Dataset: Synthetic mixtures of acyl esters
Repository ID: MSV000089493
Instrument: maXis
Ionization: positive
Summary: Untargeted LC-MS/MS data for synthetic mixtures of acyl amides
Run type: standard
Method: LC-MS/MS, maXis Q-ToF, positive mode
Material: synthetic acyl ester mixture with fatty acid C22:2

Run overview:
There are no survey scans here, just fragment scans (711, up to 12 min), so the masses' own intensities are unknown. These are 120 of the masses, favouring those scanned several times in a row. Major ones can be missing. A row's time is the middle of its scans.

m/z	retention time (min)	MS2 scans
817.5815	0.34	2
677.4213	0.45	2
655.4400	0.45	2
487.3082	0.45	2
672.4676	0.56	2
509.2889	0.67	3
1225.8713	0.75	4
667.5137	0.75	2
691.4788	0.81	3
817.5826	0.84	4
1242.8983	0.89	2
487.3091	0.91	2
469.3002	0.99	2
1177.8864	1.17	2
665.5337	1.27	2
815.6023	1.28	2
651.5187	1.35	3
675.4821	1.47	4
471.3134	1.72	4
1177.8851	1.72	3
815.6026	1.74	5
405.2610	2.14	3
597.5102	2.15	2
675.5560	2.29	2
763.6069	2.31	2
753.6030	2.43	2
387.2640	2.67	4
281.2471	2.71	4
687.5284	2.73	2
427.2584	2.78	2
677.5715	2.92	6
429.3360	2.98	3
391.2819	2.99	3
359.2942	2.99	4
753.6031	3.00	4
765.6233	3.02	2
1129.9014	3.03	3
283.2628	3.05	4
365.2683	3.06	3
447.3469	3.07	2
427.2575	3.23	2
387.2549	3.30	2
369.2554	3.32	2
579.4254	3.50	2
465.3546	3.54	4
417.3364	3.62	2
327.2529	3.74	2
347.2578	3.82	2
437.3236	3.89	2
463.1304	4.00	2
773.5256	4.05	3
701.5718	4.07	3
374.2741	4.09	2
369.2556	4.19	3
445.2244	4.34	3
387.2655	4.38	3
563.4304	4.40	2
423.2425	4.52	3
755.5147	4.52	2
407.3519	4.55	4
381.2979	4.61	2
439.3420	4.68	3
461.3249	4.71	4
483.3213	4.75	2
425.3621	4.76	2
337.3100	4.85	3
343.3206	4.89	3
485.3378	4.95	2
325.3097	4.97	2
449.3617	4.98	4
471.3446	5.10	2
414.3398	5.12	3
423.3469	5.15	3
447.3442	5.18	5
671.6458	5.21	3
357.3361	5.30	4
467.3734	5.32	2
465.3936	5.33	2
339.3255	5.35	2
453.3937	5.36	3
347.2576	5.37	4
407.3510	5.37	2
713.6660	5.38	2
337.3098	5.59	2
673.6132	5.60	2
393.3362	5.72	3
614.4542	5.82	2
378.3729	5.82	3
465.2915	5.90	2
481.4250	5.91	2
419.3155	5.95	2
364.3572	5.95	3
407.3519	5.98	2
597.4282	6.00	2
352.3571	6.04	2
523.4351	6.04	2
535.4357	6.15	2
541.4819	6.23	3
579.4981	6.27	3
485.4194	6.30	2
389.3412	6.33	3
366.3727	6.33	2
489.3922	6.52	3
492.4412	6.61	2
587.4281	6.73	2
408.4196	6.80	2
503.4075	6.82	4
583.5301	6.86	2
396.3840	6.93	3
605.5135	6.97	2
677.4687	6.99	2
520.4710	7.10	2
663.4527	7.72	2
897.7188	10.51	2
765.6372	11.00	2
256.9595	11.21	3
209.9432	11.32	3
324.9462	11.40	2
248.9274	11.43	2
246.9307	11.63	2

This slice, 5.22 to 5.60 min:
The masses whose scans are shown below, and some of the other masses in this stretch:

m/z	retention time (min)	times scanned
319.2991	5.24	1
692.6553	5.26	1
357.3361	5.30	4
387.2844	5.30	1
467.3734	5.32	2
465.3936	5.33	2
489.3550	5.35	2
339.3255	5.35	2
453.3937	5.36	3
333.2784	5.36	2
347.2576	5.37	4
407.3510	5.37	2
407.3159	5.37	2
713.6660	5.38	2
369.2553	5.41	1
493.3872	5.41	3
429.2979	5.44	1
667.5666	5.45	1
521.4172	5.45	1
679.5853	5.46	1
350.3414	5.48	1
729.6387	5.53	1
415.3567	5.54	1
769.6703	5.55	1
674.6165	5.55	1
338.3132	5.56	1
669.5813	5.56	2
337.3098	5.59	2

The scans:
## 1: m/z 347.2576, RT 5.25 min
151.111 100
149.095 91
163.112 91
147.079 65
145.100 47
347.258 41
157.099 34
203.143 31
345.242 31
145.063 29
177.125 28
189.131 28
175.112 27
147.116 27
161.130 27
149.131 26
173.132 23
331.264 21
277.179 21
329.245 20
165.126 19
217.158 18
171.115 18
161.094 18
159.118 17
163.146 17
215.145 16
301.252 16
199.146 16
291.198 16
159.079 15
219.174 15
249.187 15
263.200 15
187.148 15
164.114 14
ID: Composition C22H35O3+; not identified further.
Fragment ions:
347.258: C22H35O3+ (precursor)
301.252: C21H33O+ loss of CH2O2
277.179: C17H25O3+ loss of C5H10
263.200: C17H27O2+ loss of C5H8O
219.174: C15H23O+ loss of C7H12O2
217.158: C15H21O+ loss of C7H14O2
203.143: C14H19O+ loss of C8H16O2
187.148: C14H19+ loss of C8H16O3
175.112: C12H15O+ loss of C10H20O2
173.132: C13H17+ loss of C9H18O3
165.126: C11H17O+ loss of C11H18O2
163.112: C11H15O+ loss of C11H20O2
149.095: C10H13O+ loss of C12H22O2

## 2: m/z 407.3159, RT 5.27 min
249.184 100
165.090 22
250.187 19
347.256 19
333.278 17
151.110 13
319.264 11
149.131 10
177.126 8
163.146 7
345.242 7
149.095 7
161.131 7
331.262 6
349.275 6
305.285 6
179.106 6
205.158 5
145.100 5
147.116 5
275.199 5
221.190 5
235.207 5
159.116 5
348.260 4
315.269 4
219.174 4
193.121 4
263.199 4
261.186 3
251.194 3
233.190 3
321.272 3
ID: Likely formula C25H42O4 ([M+H]+, ion C25H43O4+).
Fragment ions:
349.275: C22H37O3+ loss of C3H6O
347.256: C22H35O3+ loss of C3H8O
345.242: C22H33O3+
331.262: C22H35O2+ loss of C3H8O2
319.264: C21H35O2+ loss of C4H8O2
315.269: C22H35O+ loss of C3H8O3
275.199: C18H27O2+ loss of C7H16O2
249.184: C16H25O2+ loss of C9H18O2
221.190: C15H25O+ loss of C10H18O3
205.158: C14H21O+
179.106: C11H15O2+
165.090: C10H13O2+
159.116: C12H15+
149.095: C10H13O+

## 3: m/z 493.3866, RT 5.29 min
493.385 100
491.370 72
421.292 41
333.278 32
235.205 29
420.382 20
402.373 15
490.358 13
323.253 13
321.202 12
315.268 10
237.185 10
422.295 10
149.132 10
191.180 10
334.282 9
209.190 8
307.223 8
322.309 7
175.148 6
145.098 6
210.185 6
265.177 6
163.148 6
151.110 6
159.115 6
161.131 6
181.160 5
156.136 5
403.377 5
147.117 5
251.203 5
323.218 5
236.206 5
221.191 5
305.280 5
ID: Ion formula probably C30H53O5+. A better scan would help confirm this.

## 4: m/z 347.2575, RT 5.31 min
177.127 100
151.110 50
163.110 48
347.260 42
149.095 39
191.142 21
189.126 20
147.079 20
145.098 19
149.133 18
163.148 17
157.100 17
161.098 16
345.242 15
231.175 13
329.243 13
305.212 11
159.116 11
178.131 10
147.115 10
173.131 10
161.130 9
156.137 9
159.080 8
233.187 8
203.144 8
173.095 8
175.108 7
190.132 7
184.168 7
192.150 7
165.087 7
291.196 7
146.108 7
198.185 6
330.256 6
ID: Ion formula probably C22H35O3+. A better scan would help confirm this.

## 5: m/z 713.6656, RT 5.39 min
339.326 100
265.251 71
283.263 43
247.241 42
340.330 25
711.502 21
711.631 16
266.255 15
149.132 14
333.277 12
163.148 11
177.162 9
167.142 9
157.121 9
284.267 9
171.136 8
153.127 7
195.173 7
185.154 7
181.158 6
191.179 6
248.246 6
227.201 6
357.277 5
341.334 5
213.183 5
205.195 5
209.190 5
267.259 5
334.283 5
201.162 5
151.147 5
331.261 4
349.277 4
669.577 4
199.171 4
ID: Ion formula probably C44H89O6+.
Fragment ions:
339.326: C22H43O2+
331.261: C22H35O2+
283.263: C18H35O2+
265.251: C18H33O+
247.241: C18H31+
227.201: C14H27O2+
209.190: C14H25O+
205.195: C15H25+
195.173: C13H23O+
191.179: C14H23+
185.154: C11H21O2+
181.158: C12H21O+
167.142: C11H19O+
157.121: C9H17O2+
151.147: C11H19+

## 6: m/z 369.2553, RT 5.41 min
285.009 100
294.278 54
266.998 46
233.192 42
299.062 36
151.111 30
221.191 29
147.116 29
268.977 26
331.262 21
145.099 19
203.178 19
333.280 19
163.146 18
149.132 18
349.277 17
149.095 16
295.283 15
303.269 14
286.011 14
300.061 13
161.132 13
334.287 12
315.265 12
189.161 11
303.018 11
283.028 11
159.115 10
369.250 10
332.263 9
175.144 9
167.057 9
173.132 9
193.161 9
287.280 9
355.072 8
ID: Fragments with one fitting formula: 173.132 C13H17+. No formula scored well. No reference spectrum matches.

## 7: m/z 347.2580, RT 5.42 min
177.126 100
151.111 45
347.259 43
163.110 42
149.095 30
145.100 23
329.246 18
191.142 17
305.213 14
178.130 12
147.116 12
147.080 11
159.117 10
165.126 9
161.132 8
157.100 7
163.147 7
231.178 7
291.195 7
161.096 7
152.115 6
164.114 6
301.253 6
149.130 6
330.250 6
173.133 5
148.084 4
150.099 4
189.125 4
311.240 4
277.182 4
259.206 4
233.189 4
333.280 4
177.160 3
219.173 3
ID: Composition C22H35O3+; not identified further.
Fragment ions:
347.259: C22H35O3+ (precursor)
329.246: C22H33O2+ loss of H2O
301.253: C21H33O+ loss of CH2O2
291.195: C18H27O3+ loss of C4H8
191.142: C13H19O+ loss of C9H16O2
177.126: C12H17O+ loss of C10H18O2
173.133: C13H17+ loss of C9H18O3
161.096: C11H13O+ loss of C11H22O2
159.117: C12H15+ loss of C10H20O3
157.100: C12H13+ loss of C10H22O3
147.080: C10H11O+

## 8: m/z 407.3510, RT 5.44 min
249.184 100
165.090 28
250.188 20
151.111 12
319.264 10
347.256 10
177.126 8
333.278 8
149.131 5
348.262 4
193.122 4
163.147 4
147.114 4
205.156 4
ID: Ion formula probably C26H47O3+. This ion alone may not settle the call.
Fragment ions:
319.264: C21H35O2+ loss of C5H12O
249.184: C16H25O2+ loss of C10H22O
177.126: C12H17O+
165.090: C10H13O2+

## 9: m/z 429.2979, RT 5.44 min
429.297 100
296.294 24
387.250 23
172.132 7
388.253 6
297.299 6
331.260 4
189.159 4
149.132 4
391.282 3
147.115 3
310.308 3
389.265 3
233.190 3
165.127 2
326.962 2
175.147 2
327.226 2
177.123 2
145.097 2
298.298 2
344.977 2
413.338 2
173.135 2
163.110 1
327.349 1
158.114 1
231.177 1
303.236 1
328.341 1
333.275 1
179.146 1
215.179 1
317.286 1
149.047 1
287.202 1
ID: Appears at about the same time as scan 2, and together they fit one molecule, C25H42O4, as [M+H]+ there and [M+Na]+ here. That would make the ion C25H42NaO4+.

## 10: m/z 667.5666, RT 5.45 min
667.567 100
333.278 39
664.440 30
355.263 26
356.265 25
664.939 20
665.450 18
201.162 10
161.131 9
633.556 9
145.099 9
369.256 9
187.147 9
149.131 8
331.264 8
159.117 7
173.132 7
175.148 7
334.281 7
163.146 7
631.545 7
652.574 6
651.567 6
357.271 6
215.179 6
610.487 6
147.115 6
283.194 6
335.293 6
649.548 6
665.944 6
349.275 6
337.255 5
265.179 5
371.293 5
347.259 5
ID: Composition C44H75O4+; not identified further.

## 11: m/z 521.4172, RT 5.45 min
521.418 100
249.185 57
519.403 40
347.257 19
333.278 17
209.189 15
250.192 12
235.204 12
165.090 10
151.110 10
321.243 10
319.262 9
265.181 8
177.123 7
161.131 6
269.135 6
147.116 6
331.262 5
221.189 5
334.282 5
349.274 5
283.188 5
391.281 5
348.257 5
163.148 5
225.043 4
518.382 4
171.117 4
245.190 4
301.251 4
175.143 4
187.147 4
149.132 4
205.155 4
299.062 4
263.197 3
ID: Fragments with one fitting formula: 171.117 C13H15+. No formula scored well. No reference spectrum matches.

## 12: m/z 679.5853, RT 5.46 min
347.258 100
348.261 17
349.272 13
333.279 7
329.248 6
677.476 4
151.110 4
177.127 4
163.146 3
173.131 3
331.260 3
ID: Ion formula probably C40H80NaO6+. A better scan would help confirm this.

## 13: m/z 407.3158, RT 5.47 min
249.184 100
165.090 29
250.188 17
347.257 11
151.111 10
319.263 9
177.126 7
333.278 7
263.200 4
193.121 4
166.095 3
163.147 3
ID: Likely formula C25H42O4 ([M+H]+, ion C25H43O4+).
Fragment ions:
347.257: C22H35O3+ loss of C3H8O
319.263: C21H35O2+ loss of C4H8O2
263.200: C17H27O2+ loss of C8H16O2
249.184: C16H25O2+ loss of C9H18O2
177.126: C12H17O+

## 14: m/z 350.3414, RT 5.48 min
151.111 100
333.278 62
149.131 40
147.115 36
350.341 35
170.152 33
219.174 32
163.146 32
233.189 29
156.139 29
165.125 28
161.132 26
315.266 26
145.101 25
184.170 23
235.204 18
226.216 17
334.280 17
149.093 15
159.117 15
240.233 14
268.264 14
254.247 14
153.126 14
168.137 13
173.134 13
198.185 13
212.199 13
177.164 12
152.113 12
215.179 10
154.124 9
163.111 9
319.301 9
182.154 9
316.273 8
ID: Ion formula probably C23H44NO+.

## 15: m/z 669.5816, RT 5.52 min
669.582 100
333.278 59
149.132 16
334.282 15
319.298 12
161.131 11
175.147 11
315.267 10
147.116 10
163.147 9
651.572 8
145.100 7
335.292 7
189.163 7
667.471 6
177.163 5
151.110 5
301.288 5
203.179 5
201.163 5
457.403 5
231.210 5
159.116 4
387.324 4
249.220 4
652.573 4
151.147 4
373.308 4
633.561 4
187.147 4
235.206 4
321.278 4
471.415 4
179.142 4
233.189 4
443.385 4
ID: Composition C44H77O4+; not identified further.
Fragment ions:
669.582: C44H77O4+ (precursor)
651.572: C44H75O3+ loss of H2O
633.561: C44H73O2+ loss of 2 H2O
457.403: C31H53O2+
443.385: C30H51O2+
387.324: C26H43O2+
373.308: C25H41O2+
321.278: C21H37O2+
319.298: C22H39O+
315.267: C22H35O+
301.288: C22H37+
249.220: C17H29O+
235.206: C16H27O+
233.189: C16H25O+
231.210: C17H27+
203.179: C15H23+
201.163: C15H21+
189.163: C14H21+
179.142: C12H19O+
159.116: C12H15+
151.147: C11H19+

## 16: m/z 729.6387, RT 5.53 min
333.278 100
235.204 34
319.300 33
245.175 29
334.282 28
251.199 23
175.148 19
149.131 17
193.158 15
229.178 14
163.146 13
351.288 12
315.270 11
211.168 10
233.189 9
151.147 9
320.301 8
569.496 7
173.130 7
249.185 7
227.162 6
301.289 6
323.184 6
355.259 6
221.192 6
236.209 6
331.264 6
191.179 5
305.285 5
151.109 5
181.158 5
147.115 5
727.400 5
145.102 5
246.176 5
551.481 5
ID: Composition C47H85O5+; not identified further. Likely class: Glycerolipids.
Fragment ions:
351.288: C22H39O3+
331.264: C22H35O2+
323.184: C18H27O5+
319.300: C22H39O+
305.285: C21H37O+
301.289: C22H37+
251.199: C16H27O2+
249.185: C16H25O2+
245.175: C13H25O4+
233.189: C16H25O+
229.178: C13H25O3+
193.158: C13H21O+
191.179: C14H23+
181.158: C12H21O+
151.147: C11H19+

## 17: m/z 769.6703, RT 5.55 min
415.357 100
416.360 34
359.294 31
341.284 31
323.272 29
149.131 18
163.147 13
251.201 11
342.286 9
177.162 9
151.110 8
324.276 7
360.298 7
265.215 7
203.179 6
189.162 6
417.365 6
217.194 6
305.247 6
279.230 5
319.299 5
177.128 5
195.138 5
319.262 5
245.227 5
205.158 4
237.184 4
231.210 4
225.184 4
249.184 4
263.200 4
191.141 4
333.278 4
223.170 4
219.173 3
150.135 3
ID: Ion formula probably C50H89O5+.
Fragment ions:
415.357: C28H47O2+
359.294: C24H39O2+
341.284: C24H37O+
323.272: C24H35+
319.299: C22H39O+
319.262: C21H35O2+
305.247: C20H33O2+
265.215: C17H29O2+
251.201: C16H27O2+
249.184: C16H25O2+
245.227: C18H29+
237.184: C15H25O2+
231.210: C17H27+
225.184: C14H25O2+
217.194: C16H25+
205.158: C14H21O+
203.179: C15H23+
195.138: C12H19O2+
177.128: C12H17O+

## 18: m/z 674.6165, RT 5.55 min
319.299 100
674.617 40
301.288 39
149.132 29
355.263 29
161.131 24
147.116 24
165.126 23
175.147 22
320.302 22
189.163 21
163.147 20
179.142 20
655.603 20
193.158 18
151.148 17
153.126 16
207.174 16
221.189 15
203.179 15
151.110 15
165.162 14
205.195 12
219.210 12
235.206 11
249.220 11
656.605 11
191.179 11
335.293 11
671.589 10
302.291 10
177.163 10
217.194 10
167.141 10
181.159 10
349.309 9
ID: Ion formula probably C44H81O4+. Likely class: Fatty Acyls. The selected precursor is its M+1 isotope peak.

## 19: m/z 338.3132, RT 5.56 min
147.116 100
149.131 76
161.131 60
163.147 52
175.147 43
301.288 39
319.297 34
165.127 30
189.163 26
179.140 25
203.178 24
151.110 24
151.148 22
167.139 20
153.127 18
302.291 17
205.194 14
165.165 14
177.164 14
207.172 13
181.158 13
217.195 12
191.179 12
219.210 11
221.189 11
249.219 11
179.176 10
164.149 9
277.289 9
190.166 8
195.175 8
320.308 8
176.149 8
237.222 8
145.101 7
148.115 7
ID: A weak lead: FA 22:2, C22H40O2, [M+H]+. The selected precursor is its M+1 isotope peak.

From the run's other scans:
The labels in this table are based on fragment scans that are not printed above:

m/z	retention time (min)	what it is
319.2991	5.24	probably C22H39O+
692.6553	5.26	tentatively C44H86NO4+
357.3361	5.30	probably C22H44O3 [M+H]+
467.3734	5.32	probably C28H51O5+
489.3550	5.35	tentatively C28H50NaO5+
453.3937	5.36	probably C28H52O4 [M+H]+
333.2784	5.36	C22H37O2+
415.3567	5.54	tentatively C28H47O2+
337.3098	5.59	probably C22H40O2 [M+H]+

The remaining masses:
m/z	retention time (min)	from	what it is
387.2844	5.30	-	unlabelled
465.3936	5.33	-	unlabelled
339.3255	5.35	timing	probably [M+H-H2O]+ of the molecule that gives 357.3361 (C22H44O3)
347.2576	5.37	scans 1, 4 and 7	C22H35O3+
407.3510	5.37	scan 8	tentatively C26H47O3+
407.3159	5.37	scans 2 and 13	probably C25H42O4 [M+H]+
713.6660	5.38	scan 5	tentatively C44H89O6+
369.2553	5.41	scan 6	unlabelled
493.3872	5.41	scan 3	tentatively C30H53O5+
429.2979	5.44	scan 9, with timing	probably [M+Na]+ of the molecule that gives 407.3159 (C25H42O4)
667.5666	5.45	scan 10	probably C44H75O4+
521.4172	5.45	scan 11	unlabelled
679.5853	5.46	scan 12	tentatively C40H80NaO6+
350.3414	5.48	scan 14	tentatively C23H44NO+
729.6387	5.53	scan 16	C47H85O5+
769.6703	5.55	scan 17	tentatively C50H89O5+
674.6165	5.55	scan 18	perhaps an isotope peak of C44H81O4+
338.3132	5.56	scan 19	perhaps an isotope peak of C22H41O2+
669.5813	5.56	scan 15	C44H77O4+

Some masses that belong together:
- At 5.30 min, 2 masses probably come from one molecule, C22H44O3: 357.3361 [M+H]+ and 339.3255 [M+H-H2O]+.
- At 5.37 min, 2 masses probably come from one molecule, C25H42O4: 407.3159 [M+H]+ and 429.2979 [M+Na]+.